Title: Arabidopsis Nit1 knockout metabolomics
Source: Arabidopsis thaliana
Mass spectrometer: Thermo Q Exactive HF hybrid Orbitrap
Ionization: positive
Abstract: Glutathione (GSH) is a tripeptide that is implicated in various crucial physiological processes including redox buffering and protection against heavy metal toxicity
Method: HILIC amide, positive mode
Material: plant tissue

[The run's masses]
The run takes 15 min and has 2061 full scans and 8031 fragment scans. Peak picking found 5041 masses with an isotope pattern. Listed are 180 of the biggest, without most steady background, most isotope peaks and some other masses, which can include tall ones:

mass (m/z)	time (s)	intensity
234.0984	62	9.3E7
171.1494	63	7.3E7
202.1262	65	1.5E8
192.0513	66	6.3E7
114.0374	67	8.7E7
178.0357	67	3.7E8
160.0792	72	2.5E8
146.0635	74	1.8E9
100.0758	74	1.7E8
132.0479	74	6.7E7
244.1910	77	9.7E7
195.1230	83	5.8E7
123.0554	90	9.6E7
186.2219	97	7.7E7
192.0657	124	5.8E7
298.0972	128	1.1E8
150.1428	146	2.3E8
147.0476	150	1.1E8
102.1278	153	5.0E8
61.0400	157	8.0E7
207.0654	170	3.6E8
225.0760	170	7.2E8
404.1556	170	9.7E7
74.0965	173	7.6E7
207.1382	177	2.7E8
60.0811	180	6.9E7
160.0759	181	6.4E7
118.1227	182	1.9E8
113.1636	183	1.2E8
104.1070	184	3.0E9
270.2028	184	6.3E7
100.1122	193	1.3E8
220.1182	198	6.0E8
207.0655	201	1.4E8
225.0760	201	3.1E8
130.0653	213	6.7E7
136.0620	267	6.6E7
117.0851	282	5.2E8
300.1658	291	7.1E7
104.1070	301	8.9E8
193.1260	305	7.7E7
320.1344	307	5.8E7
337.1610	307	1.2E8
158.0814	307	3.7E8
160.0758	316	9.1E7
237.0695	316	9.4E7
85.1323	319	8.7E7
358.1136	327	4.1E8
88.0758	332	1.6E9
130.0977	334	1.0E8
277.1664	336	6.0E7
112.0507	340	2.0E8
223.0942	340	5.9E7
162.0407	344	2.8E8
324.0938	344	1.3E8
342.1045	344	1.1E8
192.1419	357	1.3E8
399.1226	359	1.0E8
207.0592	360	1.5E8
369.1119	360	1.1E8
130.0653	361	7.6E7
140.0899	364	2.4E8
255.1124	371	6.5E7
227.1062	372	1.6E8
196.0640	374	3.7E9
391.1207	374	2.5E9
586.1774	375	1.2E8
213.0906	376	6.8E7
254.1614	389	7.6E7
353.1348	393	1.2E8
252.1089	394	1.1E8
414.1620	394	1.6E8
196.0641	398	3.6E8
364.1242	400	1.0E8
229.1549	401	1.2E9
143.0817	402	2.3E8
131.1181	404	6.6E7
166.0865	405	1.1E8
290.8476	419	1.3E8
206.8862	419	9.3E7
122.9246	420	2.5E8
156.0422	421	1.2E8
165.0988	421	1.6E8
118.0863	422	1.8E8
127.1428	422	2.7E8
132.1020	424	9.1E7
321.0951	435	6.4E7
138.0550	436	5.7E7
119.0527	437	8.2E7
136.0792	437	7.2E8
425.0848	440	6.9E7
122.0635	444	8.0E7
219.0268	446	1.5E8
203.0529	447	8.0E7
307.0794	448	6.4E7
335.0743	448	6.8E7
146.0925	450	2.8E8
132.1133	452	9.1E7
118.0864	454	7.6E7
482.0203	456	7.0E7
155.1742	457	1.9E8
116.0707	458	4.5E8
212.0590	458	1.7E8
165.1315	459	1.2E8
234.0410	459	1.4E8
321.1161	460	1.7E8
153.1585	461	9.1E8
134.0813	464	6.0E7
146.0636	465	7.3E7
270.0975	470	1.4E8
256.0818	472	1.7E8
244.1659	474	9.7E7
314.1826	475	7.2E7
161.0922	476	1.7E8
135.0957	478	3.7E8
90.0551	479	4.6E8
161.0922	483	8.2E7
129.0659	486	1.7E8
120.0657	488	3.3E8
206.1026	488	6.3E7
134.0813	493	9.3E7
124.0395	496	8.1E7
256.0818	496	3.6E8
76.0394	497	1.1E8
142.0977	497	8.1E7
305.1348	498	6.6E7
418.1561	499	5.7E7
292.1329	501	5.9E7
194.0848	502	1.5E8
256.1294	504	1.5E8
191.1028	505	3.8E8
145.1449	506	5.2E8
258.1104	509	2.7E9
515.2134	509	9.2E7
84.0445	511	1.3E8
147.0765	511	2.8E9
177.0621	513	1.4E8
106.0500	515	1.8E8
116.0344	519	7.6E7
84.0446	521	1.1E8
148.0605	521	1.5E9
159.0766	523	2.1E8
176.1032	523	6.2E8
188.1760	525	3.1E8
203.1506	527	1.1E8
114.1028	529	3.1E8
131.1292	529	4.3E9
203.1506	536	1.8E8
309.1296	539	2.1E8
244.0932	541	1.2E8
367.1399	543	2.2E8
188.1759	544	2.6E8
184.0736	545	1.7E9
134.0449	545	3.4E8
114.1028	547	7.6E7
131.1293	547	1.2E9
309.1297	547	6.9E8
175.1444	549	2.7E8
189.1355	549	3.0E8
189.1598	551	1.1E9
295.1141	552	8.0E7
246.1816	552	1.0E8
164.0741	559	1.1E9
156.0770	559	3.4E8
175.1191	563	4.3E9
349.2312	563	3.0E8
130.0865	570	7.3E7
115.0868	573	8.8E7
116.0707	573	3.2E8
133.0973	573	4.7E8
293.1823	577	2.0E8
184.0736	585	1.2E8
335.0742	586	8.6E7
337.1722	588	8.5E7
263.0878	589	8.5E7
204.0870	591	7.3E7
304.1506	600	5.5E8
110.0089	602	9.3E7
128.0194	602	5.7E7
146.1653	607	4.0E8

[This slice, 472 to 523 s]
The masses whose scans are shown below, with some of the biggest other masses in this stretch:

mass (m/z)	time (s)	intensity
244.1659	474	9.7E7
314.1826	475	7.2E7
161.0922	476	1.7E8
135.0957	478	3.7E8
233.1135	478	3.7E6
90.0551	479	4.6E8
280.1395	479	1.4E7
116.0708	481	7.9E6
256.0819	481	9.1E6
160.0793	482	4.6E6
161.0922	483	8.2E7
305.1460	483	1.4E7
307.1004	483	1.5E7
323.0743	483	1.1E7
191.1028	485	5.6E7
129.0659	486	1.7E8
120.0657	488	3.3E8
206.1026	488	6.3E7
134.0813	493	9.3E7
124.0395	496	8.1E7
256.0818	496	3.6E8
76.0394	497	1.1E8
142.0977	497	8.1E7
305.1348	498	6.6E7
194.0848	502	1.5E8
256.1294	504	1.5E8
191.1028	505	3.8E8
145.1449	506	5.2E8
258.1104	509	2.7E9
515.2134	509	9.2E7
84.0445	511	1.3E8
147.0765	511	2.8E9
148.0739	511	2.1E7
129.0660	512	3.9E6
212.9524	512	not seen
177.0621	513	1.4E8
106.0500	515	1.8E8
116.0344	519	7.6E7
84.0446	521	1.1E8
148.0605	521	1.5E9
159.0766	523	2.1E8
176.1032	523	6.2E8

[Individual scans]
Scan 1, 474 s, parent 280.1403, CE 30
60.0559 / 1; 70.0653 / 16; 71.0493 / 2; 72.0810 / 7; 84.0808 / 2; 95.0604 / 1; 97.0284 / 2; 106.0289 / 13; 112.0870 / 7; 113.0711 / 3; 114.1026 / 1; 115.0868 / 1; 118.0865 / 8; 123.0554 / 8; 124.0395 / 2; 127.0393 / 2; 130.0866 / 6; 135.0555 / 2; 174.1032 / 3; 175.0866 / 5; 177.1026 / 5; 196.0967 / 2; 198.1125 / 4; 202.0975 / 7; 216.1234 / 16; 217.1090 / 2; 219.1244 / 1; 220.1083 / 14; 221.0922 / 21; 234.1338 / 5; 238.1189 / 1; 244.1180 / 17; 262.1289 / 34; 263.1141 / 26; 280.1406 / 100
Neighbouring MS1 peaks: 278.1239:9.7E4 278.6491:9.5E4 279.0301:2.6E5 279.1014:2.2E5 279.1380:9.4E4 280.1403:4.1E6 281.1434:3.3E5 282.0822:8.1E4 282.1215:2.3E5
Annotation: Tentative composition C11H22NO7+. This ion alone may not settle the call. Estimated probability 0.69.
Peak formulas, by exact mass: 280.1406 precursor; 262.1289 C11H20NO6+ loss of H2O; 244.1180 C11H18NO5+ loss of 2 H2O; 234.1338 C10H20NO5+ loss of CH2O2; 216.1234 C10H18NO4+ loss of CH2O2 + H2O; 198.1125 C10H16NO3+; 196.0967 C10H14NO3+; 130.0866 C6H12NO2+ loss of C5H10O5; 127.0393 C6H7O3+; 124.0395 C6H6NO2+; 118.0865 C5H12NO2+ loss of C6H10O5; 106.0289 C6H4NO+; 97.0284 C5H5O2+; 84.0808 C5H10N+ loss of C6H12O7; 72.0810 C4H10N+; 71.0493 C4H7O+; 70.0653 C4H8N+

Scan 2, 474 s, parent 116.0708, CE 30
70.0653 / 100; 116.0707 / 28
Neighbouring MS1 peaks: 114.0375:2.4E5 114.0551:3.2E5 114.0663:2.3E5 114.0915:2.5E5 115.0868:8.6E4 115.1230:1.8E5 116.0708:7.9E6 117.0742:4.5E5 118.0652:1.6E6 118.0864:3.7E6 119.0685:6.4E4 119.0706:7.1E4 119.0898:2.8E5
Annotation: Proline, O=C(O)C1CCCN1; C5H9NO2, [M+H]+. No standard was run. A better scan would help confirm this. Estimated probability 0.90.
Candidates for C5H9NO2 [M+H]+, with the chance of each: Proline, O=C(O)C1CCCN1, p=90%; other, p=10%
Peak formulas, by exact mass: 116.0707 precursor; 70.0653 C4H8N+ pyrrolinium (proline/pyrrolidine immonium)

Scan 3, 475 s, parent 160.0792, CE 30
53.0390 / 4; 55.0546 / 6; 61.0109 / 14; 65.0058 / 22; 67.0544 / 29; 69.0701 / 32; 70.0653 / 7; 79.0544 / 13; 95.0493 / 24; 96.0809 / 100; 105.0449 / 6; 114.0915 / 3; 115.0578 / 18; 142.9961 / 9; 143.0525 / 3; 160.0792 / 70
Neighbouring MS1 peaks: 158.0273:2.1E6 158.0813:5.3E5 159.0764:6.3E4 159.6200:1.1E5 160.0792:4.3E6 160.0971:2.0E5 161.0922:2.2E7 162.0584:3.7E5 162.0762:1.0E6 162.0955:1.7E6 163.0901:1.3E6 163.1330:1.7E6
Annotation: [M+H]+ of C7H13NOS; a weak lead is 6-methylsulfinylhexanenitrile, C[S+]([O-])CCCCCC#N or something close to it. Estimated probability 0.51.
Candidates for C7H13NOS [M+H]+, with the chance of each: 6-methylsulfinylhexanenitrile, C[S+]([O-])CCCCCC#N, p=31%; 6-(methylthio)hexanenitrile oxide, CSCCCCCC#[N+][O-], p=7%; other, p=62%
Peak formulas, by exact mass: 160.0792 precursor; 115.0578 C6H11S+ loss of CH3NO; 96.0809 C6H10N+ loss of CH4OS; 95.0493 C6H7O+; 79.0544 C6H7+; 70.0653 C4H8N+ loss of C3H6OS; 69.0701 C5H9+ loss of C2H5NOS; 67.0544 C5H7+ loss of C2H7NOS; 65.0058 CH5OS+ loss of C6H9N; 61.0109 C2H5S+ loss of C5H9NO; 55.0546 C4H7+ loss of C3H7NOS

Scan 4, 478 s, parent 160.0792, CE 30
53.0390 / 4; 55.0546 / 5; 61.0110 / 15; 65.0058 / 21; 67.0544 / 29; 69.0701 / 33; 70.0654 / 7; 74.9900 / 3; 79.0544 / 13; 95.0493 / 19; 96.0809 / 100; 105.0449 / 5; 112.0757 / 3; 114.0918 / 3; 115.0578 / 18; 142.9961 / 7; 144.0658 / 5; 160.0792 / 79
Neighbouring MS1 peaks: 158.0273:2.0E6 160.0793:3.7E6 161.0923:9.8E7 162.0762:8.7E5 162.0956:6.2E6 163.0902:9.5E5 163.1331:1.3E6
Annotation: [M+H]+ of C7H13NOS; a weak lead is 6-methylsulfinylhexanenitrile, C[S+]([O-])CCCCCC#N or something close to it. Estimated probability 0.51.
Candidates for C7H13NOS [M+H]+, with the chance of each: 6-methylsulfinylhexanenitrile, C[S+]([O-])CCCCCC#N, p=31%; 6-(methylthio)hexanenitrile oxide, CSCCCCCC#[N+][O-], p=7%; other, p=62%
Peak formulas, by exact mass: 160.0792 precursor; 115.0578 C6H11S+ loss of CH3NO; 96.0809 C6H10N+ loss of CH4OS; 95.0493 C6H7O+; 79.0544 C6H7+; 70.0654 C4H8N+ loss of C3H6OS; 69.0701 C5H9+ loss of C2H5NOS; 67.0544 C5H7+ loss of C2H7NOS; 65.0058 CH5OS+ loss of C6H9N; 61.0110 C2H5S+ loss of C5H9NO; 55.0546 C4H7+ loss of C3H7NOS

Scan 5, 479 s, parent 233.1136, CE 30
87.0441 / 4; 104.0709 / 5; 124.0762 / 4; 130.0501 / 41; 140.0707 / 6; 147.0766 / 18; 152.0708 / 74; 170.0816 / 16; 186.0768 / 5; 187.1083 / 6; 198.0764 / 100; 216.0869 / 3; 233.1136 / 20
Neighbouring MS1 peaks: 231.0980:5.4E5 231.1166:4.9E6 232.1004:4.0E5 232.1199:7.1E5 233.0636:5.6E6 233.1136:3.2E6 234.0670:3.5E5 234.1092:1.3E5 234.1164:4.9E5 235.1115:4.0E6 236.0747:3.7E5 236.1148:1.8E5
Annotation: Ion C9H17N2O5+, likely [M+H]+ of C9H16N2O5; structure open. Estimated probability 0.97. Class: Carboxylic acids and derivatives. The spectrum may be mixed.
Candidates for C9H16N2O5 [M+H]+, with the chance of each: N-(3-carboxypropyl)glutamine, NC(=O)CCC(NCCCC(=O)O)C(=O)O, p=10%; other, p=90%
Peak formulas, by exact mass: 233.1136 precursor; 198.0764 C9H12NO4+ loss of H2O + NH3; 187.1083 C8H15N2O3+ loss of CH2O2; 186.0768 C8H12NO4+ loss of CH5NO; 170.0816 C8H12NO3+ loss of CH5NO2; 152.0708 C8H10NO2+; 147.0766 C5H11N2O3+ loss of C4H6O2; 140.0707 C7H10NO2+ loss of C2H7NO3; 130.0501 C5H8NO3+ loss of C4H9NO2; 124.0762 C7H10NO+ loss of C2H7NO4; 104.0709 C4H10NO2+ loss of C5H7NO3

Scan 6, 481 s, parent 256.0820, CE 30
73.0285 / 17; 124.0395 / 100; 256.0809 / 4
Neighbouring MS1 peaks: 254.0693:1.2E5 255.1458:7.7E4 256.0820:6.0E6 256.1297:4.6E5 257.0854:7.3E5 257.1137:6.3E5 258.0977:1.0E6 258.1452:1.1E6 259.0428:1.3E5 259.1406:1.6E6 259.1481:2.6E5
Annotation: [M]+ of C11H14NO6, probably ribosylnicotinic acid, O=C([O-])c1ccc[n+](C2OC(CO)C(O)C2O)c1. Estimated probability 0.82.
Candidates for C11H13NO6 [M]+, with the chance of each: ribosylnicotinic acid, O=C([O-])c1ccc[n+](C2OC(CO)C(O)C2O)c1, p=82%; other, p=18%
Peak formulas, by exact mass: 256.0809 precursor; 124.0395 C6H6NO2+ loss of C5H8O4; 73.0285 C3H5O2+ loss of C8H9NO4

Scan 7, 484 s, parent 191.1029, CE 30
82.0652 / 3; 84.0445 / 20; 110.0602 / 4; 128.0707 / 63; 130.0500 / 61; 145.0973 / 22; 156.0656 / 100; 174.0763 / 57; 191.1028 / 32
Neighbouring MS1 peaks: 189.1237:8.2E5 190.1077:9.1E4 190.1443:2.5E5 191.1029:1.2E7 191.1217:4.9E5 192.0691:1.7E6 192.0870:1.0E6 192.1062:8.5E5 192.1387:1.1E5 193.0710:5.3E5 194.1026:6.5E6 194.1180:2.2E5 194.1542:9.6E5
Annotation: Tentatively 5-amino-2-(2-hydroxyethylamino)-5-oxopentanoic acid, NC(=O)CCC(NCCO)C(=O)O (C7H14N2O4, [M+H]+). Estimated probability 0.56.
Candidates for C7H14N2O4 [M+H]+, with the chance of each: 5-amino-2-(2-hydroxyethylamino)-5-oxopentanoic acid, NC(=O)CCC(NCCO)C(=O)O, p=56%; other, p=44%
Peak formulas, by exact mass: 191.1028 precursor; 174.0763 C7H12NO4+ loss of NH3; 156.0656 C7H10NO3+ loss of H2O + NH3; 145.0973 C6H13N2O2+ loss of CH2O2; 130.0500 C5H8NO3+ loss of C2H7NO; 128.0707 C6H10NO2+ loss of CH5NO2; 84.0445 C4H6NO+ loss of C3H9NO3

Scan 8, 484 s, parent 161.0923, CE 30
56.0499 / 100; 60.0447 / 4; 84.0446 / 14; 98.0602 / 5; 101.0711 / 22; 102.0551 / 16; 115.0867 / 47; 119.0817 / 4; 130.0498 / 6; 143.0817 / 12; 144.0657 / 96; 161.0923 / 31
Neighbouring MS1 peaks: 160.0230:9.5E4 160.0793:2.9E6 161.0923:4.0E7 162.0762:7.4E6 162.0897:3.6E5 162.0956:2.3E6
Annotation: Tentatively 4-Acetamido-2-aminobutanoic acid, CC(=O)NCCC(N)C(=O)O (C6H12N2O3, [M+H]+). Estimated probability 0.64.
Candidates for C6H12N2O3 [M+H]+, with the chance of each: 4-Acetamido-2-aminobutanoic acid, CC(=O)NCCC(N)C(=O)O, p=64%; 2-acetamido-4-aminobutanoic acid, CC(=O)NC(CCN)C(=O)O, p=8%; other, p=28%
Peak formulas, by exact mass: 161.0923 precursor; 144.0657 C6H10NO3+ loss of NH3; 143.0817 C6H11N2O2+ loss of H2O; 130.0498 C5H8NO3+ loss of CH5N; 115.0867 C5H11N2O+ loss of CH2O2; 102.0551 C4H8NO2+ loss of C2H5NO; 101.0711 C4H9N2O+ loss of C2H4O2; 98.0602 C5H8NO+ loss of CH5NO2; 84.0446 C4H6NO+ loss of C2H7NO2; 60.0447 C2H6NO+ loss of C4H7NO2; 56.0499 C3H6N+ loss of C3H7NO3

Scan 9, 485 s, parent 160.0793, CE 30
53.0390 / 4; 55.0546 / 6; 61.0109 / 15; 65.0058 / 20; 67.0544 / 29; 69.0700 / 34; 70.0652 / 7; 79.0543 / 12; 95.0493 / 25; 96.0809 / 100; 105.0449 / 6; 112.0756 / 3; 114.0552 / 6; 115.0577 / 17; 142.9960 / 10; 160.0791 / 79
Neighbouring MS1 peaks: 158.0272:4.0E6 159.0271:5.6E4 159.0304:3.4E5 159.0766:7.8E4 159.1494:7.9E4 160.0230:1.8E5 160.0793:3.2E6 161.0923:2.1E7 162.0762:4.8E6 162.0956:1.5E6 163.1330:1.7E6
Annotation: Ion C7H14NOS+, likely [M+H]+ of C7H13NOS; structure open. Estimated probability 0.84.
Candidates for C7H13NOS [M+H]+, with the chance of each: 6-methylsulfinylhexanenitrile, C[S+]([O-])CCCCCC#N, p=61%; 6-(methylthio)hexanenitrile oxide, CSCCCCCC#[N+][O-], p=7%; other, p=32%
Peak formulas, by exact mass: 160.0791 precursor; 115.0577 C6H11S+ loss of CH3NO; 96.0809 C6H10N+ loss of CH4OS; 95.0493 C6H7O+; 79.0543 C6H7+; 70.0652 C4H8N+ loss of C3H6OS; 69.0700 C5H9+ loss of C2H5NOS; 67.0544 C5H7+ loss of C2H7NOS; 65.0058 CH5OS+ loss of C6H9N; 61.0109 C2H5S+ loss of C5H9NO; 55.0546 C4H7+ loss of C3H7NOS; 53.0390 C4H5+ loss of C3H9NOS

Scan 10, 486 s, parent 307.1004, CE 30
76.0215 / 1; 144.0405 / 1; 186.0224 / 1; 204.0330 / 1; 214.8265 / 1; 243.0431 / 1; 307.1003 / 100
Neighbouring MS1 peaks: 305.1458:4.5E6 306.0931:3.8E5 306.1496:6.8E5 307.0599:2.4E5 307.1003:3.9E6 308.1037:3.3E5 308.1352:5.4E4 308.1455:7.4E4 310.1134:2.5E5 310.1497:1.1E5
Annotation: The ion is C10H20NaO9+. This ion alone may not settle the call.

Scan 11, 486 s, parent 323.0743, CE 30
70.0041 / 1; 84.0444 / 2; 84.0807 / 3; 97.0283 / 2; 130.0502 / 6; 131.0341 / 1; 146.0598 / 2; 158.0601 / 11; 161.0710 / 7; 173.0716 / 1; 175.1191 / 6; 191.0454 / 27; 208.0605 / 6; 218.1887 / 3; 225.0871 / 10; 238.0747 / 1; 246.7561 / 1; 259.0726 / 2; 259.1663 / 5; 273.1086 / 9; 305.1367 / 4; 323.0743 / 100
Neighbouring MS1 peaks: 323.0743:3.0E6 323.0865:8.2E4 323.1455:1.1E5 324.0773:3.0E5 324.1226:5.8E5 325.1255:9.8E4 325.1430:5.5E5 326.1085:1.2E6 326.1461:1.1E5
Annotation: Small ions: 146.0598 C9H8NO+, 130.0502 C5H8NO3+, 97.0283 C5H5O2+, 84.0807 C5H10N+, 84.0444 C4H6NO+.

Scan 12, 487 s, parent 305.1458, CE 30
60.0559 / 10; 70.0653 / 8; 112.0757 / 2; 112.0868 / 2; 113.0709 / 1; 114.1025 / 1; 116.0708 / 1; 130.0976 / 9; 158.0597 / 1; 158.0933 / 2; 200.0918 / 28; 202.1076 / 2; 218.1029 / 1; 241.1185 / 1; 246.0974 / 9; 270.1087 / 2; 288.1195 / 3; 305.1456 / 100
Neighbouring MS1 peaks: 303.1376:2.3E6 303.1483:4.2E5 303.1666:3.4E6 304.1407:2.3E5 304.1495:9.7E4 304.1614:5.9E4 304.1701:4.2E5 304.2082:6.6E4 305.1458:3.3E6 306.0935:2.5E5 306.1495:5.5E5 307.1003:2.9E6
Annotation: Tentatively Nopaline, N=C(N)NCCCC(NC(CCC(=O)O)C(=O)O)C(=O)O (C11H20N4O6, [M+H]+). Estimated probability 0.62. Class: Carboxylic acids and derivatives.
Candidates for C11H20N4O6 [M+H]+, with the chance of each: Nopaline, N=C(N)NCCCC(NC(CCC(=O)O)C(=O)O)C(=O)O, p=62%; NNC=NCCCC(NC(CCC(=O)O)C(=O)O)C(=O)O, p=4%; other, p=34%
Peak formulas, by exact mass: 305.1456 precursor; 288.1195 C11H18N3O6+ loss of NH3; 270.1087 C11H16N3O5+ loss of H2O + NH3; 246.0974 C10H16NO6+ loss of CH5N3; 202.1076 C9H16NO4+ loss of C2H5N3O2; 200.0918 C9H14NO4+ loss of C2H7N3O2; 158.0933 C6H12N3O2+ loss of C5H9NO4; 158.0597 C10H8NO+; 130.0976 C5H12N3O+ loss of C6H9NO5; 116.0708 C5H10NO2+ loss of C6H11N3O4; 113.0709 C5H9N2O+ loss of C6H12N2O5; 112.0868 C5H10N3+ loss of C6H11NO6; 112.0757 C6H10NO+ loss of C5H11N3O5; 70.0653 C4H8N+

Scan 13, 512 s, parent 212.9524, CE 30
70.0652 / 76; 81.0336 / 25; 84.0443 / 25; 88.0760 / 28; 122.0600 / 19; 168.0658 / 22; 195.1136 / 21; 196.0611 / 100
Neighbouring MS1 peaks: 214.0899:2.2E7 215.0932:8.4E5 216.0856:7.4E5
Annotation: No confident match or formula.

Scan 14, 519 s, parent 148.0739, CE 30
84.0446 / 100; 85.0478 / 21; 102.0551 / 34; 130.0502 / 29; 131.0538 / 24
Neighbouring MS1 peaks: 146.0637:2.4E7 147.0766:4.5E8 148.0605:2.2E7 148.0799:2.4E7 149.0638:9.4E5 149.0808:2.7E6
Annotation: Small ions: 84.0446 C4H6NO+. The spectrum may be mixed.

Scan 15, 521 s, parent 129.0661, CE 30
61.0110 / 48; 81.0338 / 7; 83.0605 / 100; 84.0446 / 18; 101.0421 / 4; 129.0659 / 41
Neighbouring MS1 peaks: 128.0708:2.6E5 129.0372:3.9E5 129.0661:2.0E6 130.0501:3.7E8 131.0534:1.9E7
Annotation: Ion C5H9N2O2+, likely [M+H]+ of C5H8N2O2; structure open. Estimated probability 0.74. Class: Carboxylic acids and derivatives.
Candidates for C5H8N2O2 [M+H]+, with the chance of each: 2-Amino-4-cyanobutanoic acid, N#CCCC(N)C(=O)O, p=13%; 5-amino-3,4-dihydro-2H-pyrrole-2-carboxylic acid, NC1=NC(C(=O)O)CC1, p=10%; N=C1CNC(C(=O)O)C1 (in silico), p=7%; other, p=70%
Peak formulas, by exact mass: 129.0659 precursor; 84.0446 C4H6NO+ loss of CH3NO; 83.0605 C4H7N2+ loss of CH2O2

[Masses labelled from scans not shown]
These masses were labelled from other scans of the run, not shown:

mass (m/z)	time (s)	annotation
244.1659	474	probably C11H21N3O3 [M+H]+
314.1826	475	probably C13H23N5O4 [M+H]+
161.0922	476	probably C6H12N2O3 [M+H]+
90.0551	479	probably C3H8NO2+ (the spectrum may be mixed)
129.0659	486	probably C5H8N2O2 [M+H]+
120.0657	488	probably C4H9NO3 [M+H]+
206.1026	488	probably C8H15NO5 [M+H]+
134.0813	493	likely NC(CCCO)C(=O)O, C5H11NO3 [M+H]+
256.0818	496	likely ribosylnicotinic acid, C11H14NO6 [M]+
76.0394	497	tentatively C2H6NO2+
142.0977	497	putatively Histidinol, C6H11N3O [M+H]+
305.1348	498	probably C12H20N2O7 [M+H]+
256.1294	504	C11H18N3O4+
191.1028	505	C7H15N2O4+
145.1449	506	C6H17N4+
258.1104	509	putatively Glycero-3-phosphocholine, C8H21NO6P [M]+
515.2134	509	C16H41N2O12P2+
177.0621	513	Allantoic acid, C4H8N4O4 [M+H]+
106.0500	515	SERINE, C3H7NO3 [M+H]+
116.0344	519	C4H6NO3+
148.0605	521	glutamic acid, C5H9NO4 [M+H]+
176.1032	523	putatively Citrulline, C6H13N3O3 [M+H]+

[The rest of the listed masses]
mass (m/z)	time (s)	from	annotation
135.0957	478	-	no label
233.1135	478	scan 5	probably C9H16N2O5 [M+H]+ (the spectrum may be mixed)
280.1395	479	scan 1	tentatively C11H22NO7+
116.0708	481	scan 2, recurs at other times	likely Proline, C5H9NO2 [M+H]+ (perhaps background, or a peak's tail)
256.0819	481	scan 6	likely ribosylnicotinic acid, C11H14NO6 [M]+
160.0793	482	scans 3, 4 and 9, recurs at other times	tentatively 6-methylsulfinylhexanenitrile or an isomer, C7H13NOS [M+H]+ (perhaps background, or a peak's tail)
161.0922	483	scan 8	tentatively 4-Acetamido-2-aminobutanoic acid, C6H12N2O3 [M+H]+
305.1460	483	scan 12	tentatively Nopaline, C11H20N4O6 [M+H]+
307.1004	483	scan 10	probably C10H20NaO9+
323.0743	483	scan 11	no label
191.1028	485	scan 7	tentatively 5-amino-2-(2-hydroxyethylamino)-5-oxopentanoic acid, C7H14N2O4 [M+H]+
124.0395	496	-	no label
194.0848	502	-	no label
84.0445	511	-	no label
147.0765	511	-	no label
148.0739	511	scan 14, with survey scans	probably an isotope peak of 147.0765
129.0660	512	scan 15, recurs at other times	probably C5H8N2O2 [M+H]+ (perhaps background, or a peak's tail)
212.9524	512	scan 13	no label
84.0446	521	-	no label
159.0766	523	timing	probably [M+H-NH3]+ of the molecule that gives 176.1032 (putatively Citrulline)

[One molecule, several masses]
- At 523 s, 2 masses probably come from one molecule, putatively Citrulline (C6H13N3O3): 176.1032 [M+H]+ and 159.0766 [M+H-NH3]+.